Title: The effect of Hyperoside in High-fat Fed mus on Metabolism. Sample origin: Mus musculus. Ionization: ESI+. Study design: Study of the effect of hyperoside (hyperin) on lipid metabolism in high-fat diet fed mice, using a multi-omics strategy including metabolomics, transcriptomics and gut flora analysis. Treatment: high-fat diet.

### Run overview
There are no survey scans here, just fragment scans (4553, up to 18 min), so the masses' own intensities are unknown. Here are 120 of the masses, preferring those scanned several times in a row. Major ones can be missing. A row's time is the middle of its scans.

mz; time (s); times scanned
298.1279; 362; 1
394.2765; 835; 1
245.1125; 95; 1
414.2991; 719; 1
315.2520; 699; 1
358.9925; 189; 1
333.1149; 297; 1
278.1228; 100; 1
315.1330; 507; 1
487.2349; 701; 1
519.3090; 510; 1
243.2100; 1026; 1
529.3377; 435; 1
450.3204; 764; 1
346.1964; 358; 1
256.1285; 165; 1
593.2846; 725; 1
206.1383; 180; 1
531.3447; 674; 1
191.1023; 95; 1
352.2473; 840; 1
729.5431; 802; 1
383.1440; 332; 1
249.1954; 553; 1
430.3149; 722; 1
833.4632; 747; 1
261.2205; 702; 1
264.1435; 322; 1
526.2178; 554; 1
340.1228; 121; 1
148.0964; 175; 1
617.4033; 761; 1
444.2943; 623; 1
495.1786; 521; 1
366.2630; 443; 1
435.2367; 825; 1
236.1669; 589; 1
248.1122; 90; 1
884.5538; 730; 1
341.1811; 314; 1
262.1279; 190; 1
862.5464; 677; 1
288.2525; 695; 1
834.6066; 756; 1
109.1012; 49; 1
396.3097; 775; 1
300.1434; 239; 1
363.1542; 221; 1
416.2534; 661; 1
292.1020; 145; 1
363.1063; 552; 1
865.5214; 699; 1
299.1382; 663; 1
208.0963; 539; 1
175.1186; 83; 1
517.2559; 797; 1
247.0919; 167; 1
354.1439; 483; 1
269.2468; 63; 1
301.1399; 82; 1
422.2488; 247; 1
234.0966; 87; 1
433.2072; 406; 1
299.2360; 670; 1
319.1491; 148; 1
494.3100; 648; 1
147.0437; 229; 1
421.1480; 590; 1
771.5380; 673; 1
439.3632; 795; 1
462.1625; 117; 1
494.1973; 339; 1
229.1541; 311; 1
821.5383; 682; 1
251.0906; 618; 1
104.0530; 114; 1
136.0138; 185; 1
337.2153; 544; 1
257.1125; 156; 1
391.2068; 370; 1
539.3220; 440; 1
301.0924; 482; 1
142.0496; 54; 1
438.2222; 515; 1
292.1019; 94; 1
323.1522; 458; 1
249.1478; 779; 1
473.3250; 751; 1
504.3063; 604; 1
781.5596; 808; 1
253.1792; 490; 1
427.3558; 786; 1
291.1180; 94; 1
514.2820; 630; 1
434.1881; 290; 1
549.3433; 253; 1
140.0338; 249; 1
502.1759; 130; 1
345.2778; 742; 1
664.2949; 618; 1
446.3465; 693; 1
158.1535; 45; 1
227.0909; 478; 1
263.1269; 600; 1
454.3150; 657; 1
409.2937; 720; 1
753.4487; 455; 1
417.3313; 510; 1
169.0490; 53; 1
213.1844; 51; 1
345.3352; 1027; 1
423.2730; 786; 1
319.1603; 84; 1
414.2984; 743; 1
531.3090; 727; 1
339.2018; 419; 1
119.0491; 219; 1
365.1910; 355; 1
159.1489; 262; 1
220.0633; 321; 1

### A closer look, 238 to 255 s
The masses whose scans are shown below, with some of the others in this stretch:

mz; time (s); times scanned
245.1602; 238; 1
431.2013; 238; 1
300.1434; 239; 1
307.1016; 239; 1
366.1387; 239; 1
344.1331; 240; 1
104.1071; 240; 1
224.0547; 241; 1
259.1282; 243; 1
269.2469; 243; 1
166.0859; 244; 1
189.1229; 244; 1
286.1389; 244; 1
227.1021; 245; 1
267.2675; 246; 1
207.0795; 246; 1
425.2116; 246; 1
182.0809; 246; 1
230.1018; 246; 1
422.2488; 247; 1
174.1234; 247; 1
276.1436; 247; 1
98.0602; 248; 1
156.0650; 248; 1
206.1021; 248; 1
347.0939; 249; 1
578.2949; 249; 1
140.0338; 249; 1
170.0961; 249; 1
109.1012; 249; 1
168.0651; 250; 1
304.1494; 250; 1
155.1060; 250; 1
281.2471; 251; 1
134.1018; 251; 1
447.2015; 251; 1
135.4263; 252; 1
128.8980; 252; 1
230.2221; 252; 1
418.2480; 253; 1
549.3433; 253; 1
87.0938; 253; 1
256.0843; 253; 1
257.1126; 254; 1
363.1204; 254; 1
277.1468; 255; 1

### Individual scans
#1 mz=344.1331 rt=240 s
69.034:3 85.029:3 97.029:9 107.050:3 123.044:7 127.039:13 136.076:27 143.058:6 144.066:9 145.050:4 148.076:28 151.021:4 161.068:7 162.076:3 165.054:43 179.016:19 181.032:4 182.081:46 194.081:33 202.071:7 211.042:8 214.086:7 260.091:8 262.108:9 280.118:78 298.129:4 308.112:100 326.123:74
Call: Likely N-Fructosyl tyrosine, O=C(O)C(Cc1ccc(O)cc1)NCC1(O)OC(CO)C(O)C1O or a close isomer (C15H21NO8, [M+H]+). (p = 0.85).
Candidates for C15H21NO8 [M+H]+, with the chance of each: N-Fructosyl tyrosine, O=C(O)C(Cc1ccc(O)cc1)NCC1(O)OC(CO)C(O)C1O: 0.13 | N-(1-deoxy-fructopyranos-1-yl)-tyrosine betaine, O=C(O)C(Cc1ccc(O)cc1)NCC1(O)OCC(O)C(O)C1O: 0.13 | O=C(O)C(Cc1ccc(O)cc1)NCC(=O)C(O)C(O)C(O)CO: 0.03 | not listed: 0.71
Peaks: 97.029 C5H5O2+ | 123.044 C7H7O2+ | 127.039 C6H7O3+ | 136.076 C8H10NO+ | 144.066 C6H10NO3+ | 148.076 C9H10NO+ | 165.054 C9H9O3+ | 182.081 C9H12NO3+ | 194.081 C10H12NO3+ | 202.071 C8H12NO5+ | 214.086 C13H12NO2+ | 260.091 C14H14NO4+ | 262.108 C14H16NO4+ | 280.118 C14H18NO5+ loss of CH2O2 + H2O | 308.112 C15H18NO6+ loss of 2 H2O | 326.123 C15H20NO7+ loss of H2O

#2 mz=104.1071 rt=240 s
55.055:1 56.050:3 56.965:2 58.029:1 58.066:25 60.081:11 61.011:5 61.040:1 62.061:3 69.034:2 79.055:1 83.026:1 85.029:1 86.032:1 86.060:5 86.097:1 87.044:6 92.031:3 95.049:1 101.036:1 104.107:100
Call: Tentative composition C5H14NO+. This spectrum alone may not be enough to confirm it. (p = 0.77).
Peaks: 56.050 C3H6N+ | 58.066 C3H8N+ loss of C2H6O | 60.081 C3H10N+ loss of C2H4O | 62.061 C2H8NO+ loss of C3H6 | 104.107 C5H14NO+ precursor

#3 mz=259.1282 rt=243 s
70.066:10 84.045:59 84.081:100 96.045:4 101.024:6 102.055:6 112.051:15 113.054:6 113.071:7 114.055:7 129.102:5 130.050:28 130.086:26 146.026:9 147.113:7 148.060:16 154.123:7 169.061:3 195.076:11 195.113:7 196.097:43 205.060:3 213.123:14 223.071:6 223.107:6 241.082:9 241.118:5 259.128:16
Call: Likely formula C11H18N2O5 ([M+H]+, ion C11H19N2O5+). (p = 0.80). Class: Carboxylic acids and derivatives.
Peaks: 70.066 C4H8N+ | 84.045 C4H6NO+ | 84.081 C5H10N+ | 96.045 C5H6NO+ | 101.024 C4H5O3+ | 102.055 C4H8NO2+ | 113.071 C5H9N2O+ | 114.055 C5H8NO2+ | 129.102 C6H13N2O+ | 130.050 C5H8NO3+ | 130.086 C6H12NO2+ | 147.113 C6H15N2O2+ | 148.060 C5H10NO4+ | 154.123 C9H16NO+ | 195.076 C9H11N2O3+ | 195.113 C10H15N2O2+ loss of CH2O2 + H2O | 196.097 C10H14NO3+ loss of CH5NO2 | 213.123 C10H17N2O3+ loss of CH2O2 | 223.107 C11H15N2O3+ loss of 2 H2O | 241.118 C11H17N2O4+ loss of H2O | 259.128 C11H19N2O5+ precursor

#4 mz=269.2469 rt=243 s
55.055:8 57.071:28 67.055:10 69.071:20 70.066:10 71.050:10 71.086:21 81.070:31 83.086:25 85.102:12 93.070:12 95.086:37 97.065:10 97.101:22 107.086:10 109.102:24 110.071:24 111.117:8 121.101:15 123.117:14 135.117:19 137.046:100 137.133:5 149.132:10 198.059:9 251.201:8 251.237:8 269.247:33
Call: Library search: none. No confident formula. Fragments with one fitting formula: 137.133 C10H17+, 123.117 C9H15+, 111.117 C8H15+, 110.071 C5H8N3+, 97.101 C7H13+, 97.065 C6H9O+, 95.086 C7H11+, 85.102 C6H13+, 83.086 C6H11+, 81.070 C6H9+.

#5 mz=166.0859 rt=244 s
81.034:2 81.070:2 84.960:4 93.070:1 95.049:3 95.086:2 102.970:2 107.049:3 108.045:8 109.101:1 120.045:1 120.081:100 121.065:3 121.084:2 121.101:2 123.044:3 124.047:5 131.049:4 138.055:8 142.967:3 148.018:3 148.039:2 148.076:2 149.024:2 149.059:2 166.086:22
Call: Likely formula C9H11NO2 ([M+H]+, ion C9H12NO2+). (p = 0.96).
Candidates for C9H11NO2 [M+H]+, with the chance of each: Phenylalanine, NC(Cc1ccccc1)C(=O)O: 0.49 | not listed: 0.51
Peaks: 108.045 C6H6NO+ loss of C3H6O | 120.081 C8H10N+ loss of CH2O2 | 138.055 C7H8NO2+ loss of C2H4 | 166.086 C9H12NO2+ precursor

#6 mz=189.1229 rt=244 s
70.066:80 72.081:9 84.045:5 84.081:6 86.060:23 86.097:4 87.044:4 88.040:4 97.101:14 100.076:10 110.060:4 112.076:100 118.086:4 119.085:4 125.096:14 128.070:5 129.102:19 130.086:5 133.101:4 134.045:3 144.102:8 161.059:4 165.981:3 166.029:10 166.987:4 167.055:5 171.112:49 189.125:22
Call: Likely formula C8H16N2O3 ([M+H]+, ion C8H17N2O3+). (p = 0.78). Class: Carboxylic acids and derivatives.
Peaks: 70.066 C4H8N+ | 72.081 C4H10N+ | 84.045 C4H6NO+ | 84.081 C5H10N+ | 86.060 C4H8NO+ | 86.097 C5H12N+ | 87.044 C4H7O2+ | 97.101 C7H13+ loss of CH4N2O3 | 100.076 C5H10NO+ loss of C3H7NO2 | 112.076 C6H10NO+ loss of C2H7NO2 | 118.086 C5H12NO2+ loss of C3H5NO | 128.070 C6H10NO2+ loss of C2H7NO | 129.102 C6H13N2O+ loss of C2H4O2 | 130.086 C6H12NO2+ loss of C2H5NO | 144.102 C7H14NO2+ loss of CH3NO | 171.112 C8H15N2O2+ loss of H2O | 189.125 C8H17N2O3+ precursor

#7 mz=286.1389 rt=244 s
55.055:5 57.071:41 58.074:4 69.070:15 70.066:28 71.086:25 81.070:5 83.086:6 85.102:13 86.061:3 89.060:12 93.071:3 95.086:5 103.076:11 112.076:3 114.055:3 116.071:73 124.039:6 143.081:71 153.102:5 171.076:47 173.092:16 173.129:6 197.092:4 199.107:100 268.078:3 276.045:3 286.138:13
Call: Likely formula C12H19N3O5 ([M+H]+, ion C12H20N3O5+). (p = 0.81).
Candidates, with the chance of each: CC=C(NC(=O)C(N)CO)C(=O)N1CCCC1C(=O)O as [M+H]+ (in silico): 0.06 | Ser-Thr-Pro, CC(O)C(NC(=O)C(N)CO)C(=O)N1CCCC1C(=O)O as [M+H-H2O]+: 0.06 | not listed: 0.88
Peaks: 55.055 C4H7+ | 57.071 C4H9+ | 69.070 C5H9+ | 70.066 C4H8N+ | 71.086 C5H11+ | 81.070 C6H9+ | 83.086 C6H11+ | 85.102 C6H13+ | 89.060 C4H9O2+ | 95.086 C7H11+ | 103.076 C5H11O2+ | 116.071 C5H10NO2+ | 124.039 C6H6NO2+ | 143.081 C6H11N2O2+ | 153.102 C8H13N2O+ | 171.076 C7H11N2O3+ | 173.092 C7H13N2O3+ | 173.129 C8H17N2O2+ | 197.092 C9H13N2O3+ loss of C3H7NO2 | 199.107 C9H15N2O3+ loss of C3H5NO2 | 286.138 C12H20N3O5+ precursor

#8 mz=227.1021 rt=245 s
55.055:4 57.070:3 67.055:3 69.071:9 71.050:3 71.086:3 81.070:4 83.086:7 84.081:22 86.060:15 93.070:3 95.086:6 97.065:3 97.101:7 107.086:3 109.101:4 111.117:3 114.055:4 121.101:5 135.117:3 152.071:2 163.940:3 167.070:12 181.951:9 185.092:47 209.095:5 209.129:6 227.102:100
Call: Tentative composition C10H15N2O4+. (p = 0.69).
Peaks: 55.055 C4H7+ | 57.070 C4H9+ | 67.055 C5H7+ | 69.071 C5H9+ | 71.050 C4H7O+ | 71.086 C5H11+ | 81.070 C6H9+ | 83.086 C6H11+ | 84.081 C5H10N+ | 86.060 C4H8NO+ | 93.070 C7H9+ | 95.086 C7H11+ | 97.065 C6H9O+ | 97.101 C7H13+ | 107.086 C8H11+ | 109.101 C8H13+ | 111.117 C8H15+ | 114.055 C5H8NO2+ | 121.101 C9H13+ | 152.071 C8H10NO2+ loss of C2H5NO2 | 167.070 C9H11O3+ loss of CH4N2O | 185.092 C8H13N2O3+ loss of C2H2O | 227.102 C10H15N2O4+ precursor

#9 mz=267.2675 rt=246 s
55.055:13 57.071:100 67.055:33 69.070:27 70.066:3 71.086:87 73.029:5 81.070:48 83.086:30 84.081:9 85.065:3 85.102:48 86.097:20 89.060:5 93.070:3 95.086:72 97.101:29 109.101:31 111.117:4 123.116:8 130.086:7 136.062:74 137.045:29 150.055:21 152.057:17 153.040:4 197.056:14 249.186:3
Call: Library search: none. No confident formula. Fragments with one fitting formula: 123.116 C9H15+, 109.101 C8H13+, 97.101 C7H13+, 95.086 C7H11+, 85.102 C6H13+, 83.086 C6H11+.

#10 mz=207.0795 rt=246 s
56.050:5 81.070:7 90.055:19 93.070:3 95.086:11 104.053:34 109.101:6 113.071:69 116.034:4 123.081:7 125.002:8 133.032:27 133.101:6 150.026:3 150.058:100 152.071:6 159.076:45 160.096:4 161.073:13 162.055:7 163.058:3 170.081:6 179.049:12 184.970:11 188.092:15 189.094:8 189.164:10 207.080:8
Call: Formula C7H14N2O3S, ion [M+H]+. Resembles Glycyl-dl-methionine (CSCCC(NC(=O)CN)C(=O)O) but not peak for peak; possibly an isomer.
Peaks: 56.050 C3H6N+ | 90.055 C3H8NO2+ | 104.053 C4H10NS+ | 113.071 C5H9N2O+ loss of C2H6O2S | 133.032 C5H9O2S+ loss of C2H6N2O | 150.058 C5H12NO2S+ loss of C2H3NO | 159.076 C6H11N2O3+ loss of CH4S | 161.073 C6H13N2OS+ loss of CH2O2 | 207.080 C7H15N2O3S+ precursor

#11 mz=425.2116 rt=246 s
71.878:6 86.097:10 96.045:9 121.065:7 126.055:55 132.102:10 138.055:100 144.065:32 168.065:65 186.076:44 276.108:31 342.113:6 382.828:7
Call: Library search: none. No confident formula. Fragments with one fitting formula: 168.065 C8H10NO3+, 144.065 C6H10NO3+, 138.055 C7H8NO2+, 132.102 C6H14NO2+, 126.055 C6H8NO2+, 121.065 C8H9O+, 96.045 C5H6NO+, 86.097 C5H12N+.

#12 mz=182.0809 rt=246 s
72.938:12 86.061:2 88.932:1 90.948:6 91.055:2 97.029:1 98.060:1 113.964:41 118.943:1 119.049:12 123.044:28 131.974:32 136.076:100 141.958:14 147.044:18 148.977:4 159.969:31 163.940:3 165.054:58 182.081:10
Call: Likely Tyrosine, NC(Cc1ccc(O)cc1)C(=O)O or a close isomer (C9H11NO3, [M+H]+). (p = 0.89). Class: Carboxylic acids and derivatives.
Candidates for C9H11NO3 [M+H]+, with the chance of each: Tyrosine, NC(Cc1ccc(O)cc1)C(=O)O: 0.47 | not listed: 0.53
Peaks: 119.049 C8H7O+ loss of CH5NO2 | 123.044 C7H7O2+ loss of C2H5NO | 136.076 C8H10NO+ loss of CH2O2 | 147.044 C9H7O2+ loss of H2O + NH3 | 165.054 C9H9O3+ loss of NH3 | 182.081 C9H12NO3+ precursor

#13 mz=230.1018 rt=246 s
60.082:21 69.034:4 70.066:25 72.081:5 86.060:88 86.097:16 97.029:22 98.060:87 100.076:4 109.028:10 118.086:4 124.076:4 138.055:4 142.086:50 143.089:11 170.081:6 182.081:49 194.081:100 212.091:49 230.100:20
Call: Tentative composition C10H16NO5+. (p = 0.74).
Peaks: 60.082 C3H10N+ | 69.034 C4H5O+ | 70.066 C4H8N+ | 72.081 C4H10N+ | 86.060 C4H8NO+ | 86.097 C5H12N+ | 97.029 C5H5O2+ | 98.060 C5H8NO+ | 109.028 C6H5O2+ | 118.086 C5H12NO2+ | 124.076 C7H10NO+ | 142.086 C7H12NO2+ loss of C3H4O3 | 170.081 C8H12NO3+ loss of C2H4O2 | 182.081 C9H12NO3+ loss of CH4O2 | 194.081 C10H12NO3+ loss of 2 H2O | 212.091 C10H14NO4+ loss of H2O | 230.100 C10H16NO5+ precursor

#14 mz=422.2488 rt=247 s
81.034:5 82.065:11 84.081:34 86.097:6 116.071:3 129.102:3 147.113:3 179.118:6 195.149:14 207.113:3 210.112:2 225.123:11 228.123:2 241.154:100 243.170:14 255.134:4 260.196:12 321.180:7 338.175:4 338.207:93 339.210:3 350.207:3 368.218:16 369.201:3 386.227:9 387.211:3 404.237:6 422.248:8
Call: Likely formula C18H35N3O8 ([M+H]+, ion C18H36N3O8+). (p = 0.94).
Peaks: 81.034 C5H5O+ | 82.065 C5H8N+ | 84.081 C5H10N+ | 86.097 C5H12N+ | 179.118 C10H15N2O+ | 195.149 C11H19N2O+ | 225.123 C11H17N2O3+ | 241.154 C12H21N2O3+ | 243.170 C12H23N2O3+ | 260.196 C12H26N3O3+ | 321.180 C17H25N2O4+ | 338.207 C17H28N3O4+ | 368.218 C18H30N3O5+ loss of 3 H2O | 386.227 C18H32N3O6+ loss of 2 H2O | 422.248 C18H36N3O8+ precursor

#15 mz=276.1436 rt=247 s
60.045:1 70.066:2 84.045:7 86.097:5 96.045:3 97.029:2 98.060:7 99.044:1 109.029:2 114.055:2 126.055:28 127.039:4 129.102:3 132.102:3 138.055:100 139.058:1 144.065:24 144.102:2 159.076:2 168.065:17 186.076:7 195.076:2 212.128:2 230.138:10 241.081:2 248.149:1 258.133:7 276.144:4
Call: Ion formula C12H22NO6+; adduct and structure open. (p = 1.00).
Peaks: 84.045 C4H6NO+ | 86.097 C5H12N+ | 98.060 C5H8NO+ | 126.055 C6H8NO2+ | 138.055 C7H8NO2+ | 144.065 C6H10NO3+ | 186.076 C8H12NO4+ loss of C4H10O2 | 230.138 C11H20NO4+ loss of CH2O2 | 258.133 C12H20NO5+ loss of H2O | 276.144 C12H22NO6+ precursor

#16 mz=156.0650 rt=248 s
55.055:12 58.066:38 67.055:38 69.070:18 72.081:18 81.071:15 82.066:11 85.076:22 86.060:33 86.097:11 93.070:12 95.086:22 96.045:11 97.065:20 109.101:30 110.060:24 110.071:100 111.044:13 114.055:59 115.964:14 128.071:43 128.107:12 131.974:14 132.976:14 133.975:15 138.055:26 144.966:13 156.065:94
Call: Tentative composition C7H10NO3+. (p = 0.68).
Peaks: 55.055 C4H7+ | 58.066 C3H8N+ loss of C4H2O3 | 67.055 C5H7+ loss of C2H3NO3 | 69.070 C5H9+ loss of C2HNO3 | 72.081 C4H10N+ loss of C3O3 | 81.071 C6H9+ loss of CHNO3 | 82.066 C5H8N+ loss of C2H2O3 | 86.060 C4H8NO+ loss of C3H2O2 | 96.045 C5H6NO+ loss of C2H4O2 | 97.065 C6H9O+ loss of CHNO2 | 110.060 C6H8NO+ loss of CH2O2 | 111.044 C6H7O2+ loss of CH3NO | 114.055 C5H8NO2+ loss of C2H2O | 128.071 C6H10NO2+ loss of CO | 138.055 C7H8NO2+ loss of H2O | 156.065 C7H10NO3+ precursor

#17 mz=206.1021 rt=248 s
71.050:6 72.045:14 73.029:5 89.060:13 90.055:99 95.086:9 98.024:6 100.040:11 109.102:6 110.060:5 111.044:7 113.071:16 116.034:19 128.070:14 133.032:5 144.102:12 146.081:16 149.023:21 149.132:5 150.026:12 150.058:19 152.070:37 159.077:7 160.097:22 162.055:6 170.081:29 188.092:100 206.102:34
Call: Likely formula C8H15NO5 ([M+H]+, ion C8H16NO5+). (p = 0.95). Class: Carboxylic acids and derivatives.
Candidates for C8H15NO5 [M+H]+, with the chance of each: 3-[(2,3-dihydroxy-3-methylbutanoyl)amino]propanoic acid, CC(C)(O)C(O)C(=O)NCCC(=O)O: 0.12 | 3-[(2,4-dihydroxy-3-methylbutanoyl)amino]propanoic acid, CC(CO)C(O)C(=O)NCCC(=O)O: 0.05 | not listed: 0.83
Peaks: 71.050 C4H7O+ | 72.045 C3H6NO+ | 73.029 C3H5O2+ | 89.060 C4H9O2+ | 90.055 C3H8NO2+ | 95.086 C7H11+ | 98.024 C4H4NO2+ | 100.040 C4H6NO2+ | 110.060 C6H8NO+ | 111.044 C6H7O2+ | 116.034 C4H6NO3+ loss of C4H10O2 | 128.070 C6H10NO2+ loss of C2H6O3 | 144.102 C7H14NO2+ loss of CH2O3 | 146.081 C6H12NO3+ loss of C2H4O2 | 152.070 C8H10NO2+ loss of 3 H2O | 160.097 C7H14NO3+ loss of CH2O2 | 170.081 C8H12NO3+ loss of 2 H2O | 188.092 C8H14NO4+ loss of H2O | 206.102 C8H16NO5+ precursor

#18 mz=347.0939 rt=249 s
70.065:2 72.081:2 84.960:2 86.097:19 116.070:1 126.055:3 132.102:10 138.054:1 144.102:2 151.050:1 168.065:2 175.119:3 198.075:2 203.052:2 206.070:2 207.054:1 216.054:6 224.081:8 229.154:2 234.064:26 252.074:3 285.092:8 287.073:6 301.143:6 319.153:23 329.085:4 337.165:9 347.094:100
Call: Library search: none. No confident formula. Precursor loses H2O to 329.085, C2H4O2 to 287.073. Fragments with one fitting formula: 168.065 C8H10NO3+, 144.102 C7H14NO2+, 132.102 C6H14NO2+, 126.055 C6H8NO2+, 116.070 C5H10NO2+, 86.097 C5H12N+, 70.065 C4H8N+.

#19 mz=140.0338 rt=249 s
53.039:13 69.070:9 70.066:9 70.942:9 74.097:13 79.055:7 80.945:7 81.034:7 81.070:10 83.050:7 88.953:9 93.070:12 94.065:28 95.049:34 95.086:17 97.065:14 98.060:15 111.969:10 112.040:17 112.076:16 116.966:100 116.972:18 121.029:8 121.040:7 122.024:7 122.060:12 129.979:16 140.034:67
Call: Likely formula C6H5NO3 ([M+H]+, ion C6H6NO3+).

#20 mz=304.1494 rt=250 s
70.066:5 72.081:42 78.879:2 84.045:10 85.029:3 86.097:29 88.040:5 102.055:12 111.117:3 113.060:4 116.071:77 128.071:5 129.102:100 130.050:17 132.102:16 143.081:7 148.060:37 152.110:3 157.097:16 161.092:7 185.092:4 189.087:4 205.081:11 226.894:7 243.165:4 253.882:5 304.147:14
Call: Tentatively Val-Gly-Glu, CC(C)C(N)C(=O)NCC(=O)NC(CCC(=O)O)C(=O)O or a related isomer (C12H21N3O6, [M+H]+). (p = 0.51).
Candidates for C12H21N3O6 [M+H]+, with the chance of each: Val-Gly-Glu, CC(C)C(N)C(=O)NCC(=O)NC(CCC(=O)O)C(=O)O: 0.43 | Gly-Val-Glu, CC(C)C(NC(=O)CN)C(=O)NC(CCC(=O)O)C(=O)O: 0.03 | not listed: 0.54
Peaks: 70.066 C4H8N+ | 72.081 C4H10N+ | 84.045 C4H6NO+ | 86.097 C5H12N+ | 88.040 C3H6NO2+ | 102.055 C4H8NO2+ | 116.071 C5H10NO2+ | 128.071 C6H10NO2+ | 129.102 C6H13N2O+ | 130.050 C5H8NO3+ | 132.102 C6H14NO2+ | 143.081 C6H11N2O2+ | 148.060 C5H10NO4+ | 157.097 C7H13N2O2+ | 161.092 C6H13N2O3+ | 189.087 C7H13N2O4+ | 205.081 C7H13N2O5+ loss of C5H9NO | 304.147 C12H22N3O6+ precursor

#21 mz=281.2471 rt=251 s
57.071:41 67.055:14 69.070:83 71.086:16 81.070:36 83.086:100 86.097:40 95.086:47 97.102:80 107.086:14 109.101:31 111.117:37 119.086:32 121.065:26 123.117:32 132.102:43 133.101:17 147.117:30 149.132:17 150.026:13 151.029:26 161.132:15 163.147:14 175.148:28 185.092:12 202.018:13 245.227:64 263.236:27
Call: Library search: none. No confident formula. Precursor loses H2O to 263.236, 2 H2O to 245.227. Fragments with one fitting formula: 149.132 C11H17+, 123.117 C9H15+, 111.117 C8H15+, 109.101 C8H13+, 107.086 C8H11+, 97.102 C7H13+, 95.086 C7H11+, 83.086 C6H11+, 81.070 C6H9+.

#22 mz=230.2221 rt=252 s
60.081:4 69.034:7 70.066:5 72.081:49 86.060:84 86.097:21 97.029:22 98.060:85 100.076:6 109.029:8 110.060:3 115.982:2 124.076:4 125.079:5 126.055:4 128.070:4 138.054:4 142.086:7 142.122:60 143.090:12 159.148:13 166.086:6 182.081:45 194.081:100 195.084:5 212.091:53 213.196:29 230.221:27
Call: Tentative composition C12H28N3O+. This spectrum alone may not be enough to confirm it. (p = 0.84).
Candidates for C12H27N3O [M+H]+, with the chance of each: CCCCC(=O)NCCCNCCCCN (in silico): 0.08 | CC(C)CC(=O)NCCCNCCCCN (in silico): 0.04 | not listed: 0.88
Peaks: 60.081 C3H10N+ | 69.034 C4H5O+ | 70.066 C4H8N+ | 72.081 C4H10N+ | 86.060 C4H8NO+ | 86.097 C5H12N+ | 98.060 C5H8NO+ | 100.076 C5H10NO+ | 142.122 C8H16NO+ loss of C4H12N2 | 159.148 C8H19N2O+ loss of C4H9N | 213.196 C12H25N2O+ loss of NH3 | 230.221 C12H28N3O+ precursor

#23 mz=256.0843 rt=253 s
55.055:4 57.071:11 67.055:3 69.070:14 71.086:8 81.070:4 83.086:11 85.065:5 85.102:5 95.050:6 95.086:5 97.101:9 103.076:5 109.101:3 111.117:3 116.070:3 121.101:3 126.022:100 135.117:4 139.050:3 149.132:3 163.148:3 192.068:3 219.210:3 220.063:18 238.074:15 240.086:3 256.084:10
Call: Tentatively CC(C)(CO)C(O)C(=O)NCCS(=O)(=O)O (C8H17NO6S, [M+H]+). (p = 0.61). Class: Fatty Acyls.
Candidates for C8H17NO6S [M+H]+, with the chance of each: CC(C)(CO)C(O)C(=O)NCCS(=O)(=O)O: 0.61 | not listed: 0.39
Peaks: 57.071 C4H9+ | 69.070 C5H9+ | 71.086 C5H11+ | 81.070 C6H9+ | 83.086 C6H11+ | 85.065 C5H9O+ | 85.102 C6H13+ | 95.050 C6H7O+ | 95.086 C7H11+ | 97.101 C7H13+ | 103.076 C5H11O2+ | 126.022 C2H8NO3S+ | 220.063 C8H14NO4S+ loss of 2 H2O | 238.074 C8H16NO5S+ loss of H2O | 256.084 C8H18NO6S+ precursor

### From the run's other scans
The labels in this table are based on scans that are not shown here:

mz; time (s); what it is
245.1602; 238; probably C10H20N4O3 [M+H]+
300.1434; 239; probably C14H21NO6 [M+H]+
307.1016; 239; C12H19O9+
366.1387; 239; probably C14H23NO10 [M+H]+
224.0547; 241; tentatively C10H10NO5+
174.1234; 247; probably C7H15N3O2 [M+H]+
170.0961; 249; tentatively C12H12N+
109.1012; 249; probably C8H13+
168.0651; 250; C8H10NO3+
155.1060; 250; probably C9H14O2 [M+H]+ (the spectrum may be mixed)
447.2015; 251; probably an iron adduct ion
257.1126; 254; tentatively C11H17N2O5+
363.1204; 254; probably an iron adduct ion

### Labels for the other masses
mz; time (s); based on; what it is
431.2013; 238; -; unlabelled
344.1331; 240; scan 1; likely N-Fructosyl tyrosine or an isomer, C15H21NO8 [M+H]+
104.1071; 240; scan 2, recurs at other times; tentatively C5H14NO+ (perhaps background, or a peak's tail)
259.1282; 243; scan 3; probably C11H18N2O5 [M+H]+
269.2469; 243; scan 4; unlabelled
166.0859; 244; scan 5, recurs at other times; probably C9H11NO2 [M+H]+ (perhaps background, or a peak's tail)
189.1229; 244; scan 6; probably C8H16N2O3 [M+H]+
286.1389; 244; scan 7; probably C12H19N3O5 [M+H]+
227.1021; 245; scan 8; tentatively C10H15N2O4+
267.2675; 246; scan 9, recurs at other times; unlabelled (perhaps background, or a peak's tail)
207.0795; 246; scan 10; tentatively Glycyl-dl-methionine or an isomer, C7H14N2O3S [M+H]+
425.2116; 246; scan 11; unlabelled
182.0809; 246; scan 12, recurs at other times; likely Tyrosine or an isomer, C9H11NO3 [M+H]+ (perhaps background, or a peak's tail)
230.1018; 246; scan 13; tentatively C10H16NO5+
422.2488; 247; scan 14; probably C18H35N3O8 [M+H]+
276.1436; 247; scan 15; C12H22NO6+
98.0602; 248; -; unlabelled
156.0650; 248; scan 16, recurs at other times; tentatively C7H10NO3+ (perhaps background, or a peak's tail)
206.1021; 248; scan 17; probably C8H15NO5 [M+H]+
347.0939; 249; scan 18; unlabelled
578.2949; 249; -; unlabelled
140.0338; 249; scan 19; probably C6H5NO3 [M+H]+
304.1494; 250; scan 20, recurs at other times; tentatively Val-Gly-Glu or an isomer, C12H21N3O6 [M+H]+ (perhaps background, or a peak's tail)
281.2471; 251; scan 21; unlabelled
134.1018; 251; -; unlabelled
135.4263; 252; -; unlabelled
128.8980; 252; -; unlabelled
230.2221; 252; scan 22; tentatively C12H28N3O+
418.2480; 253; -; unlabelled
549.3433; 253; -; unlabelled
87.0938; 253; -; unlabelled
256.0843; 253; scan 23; tentatively CC(C)(CO)C(O)C(=O)NCCS(=O)(=O)O, C8H17NO6S [M+H]+
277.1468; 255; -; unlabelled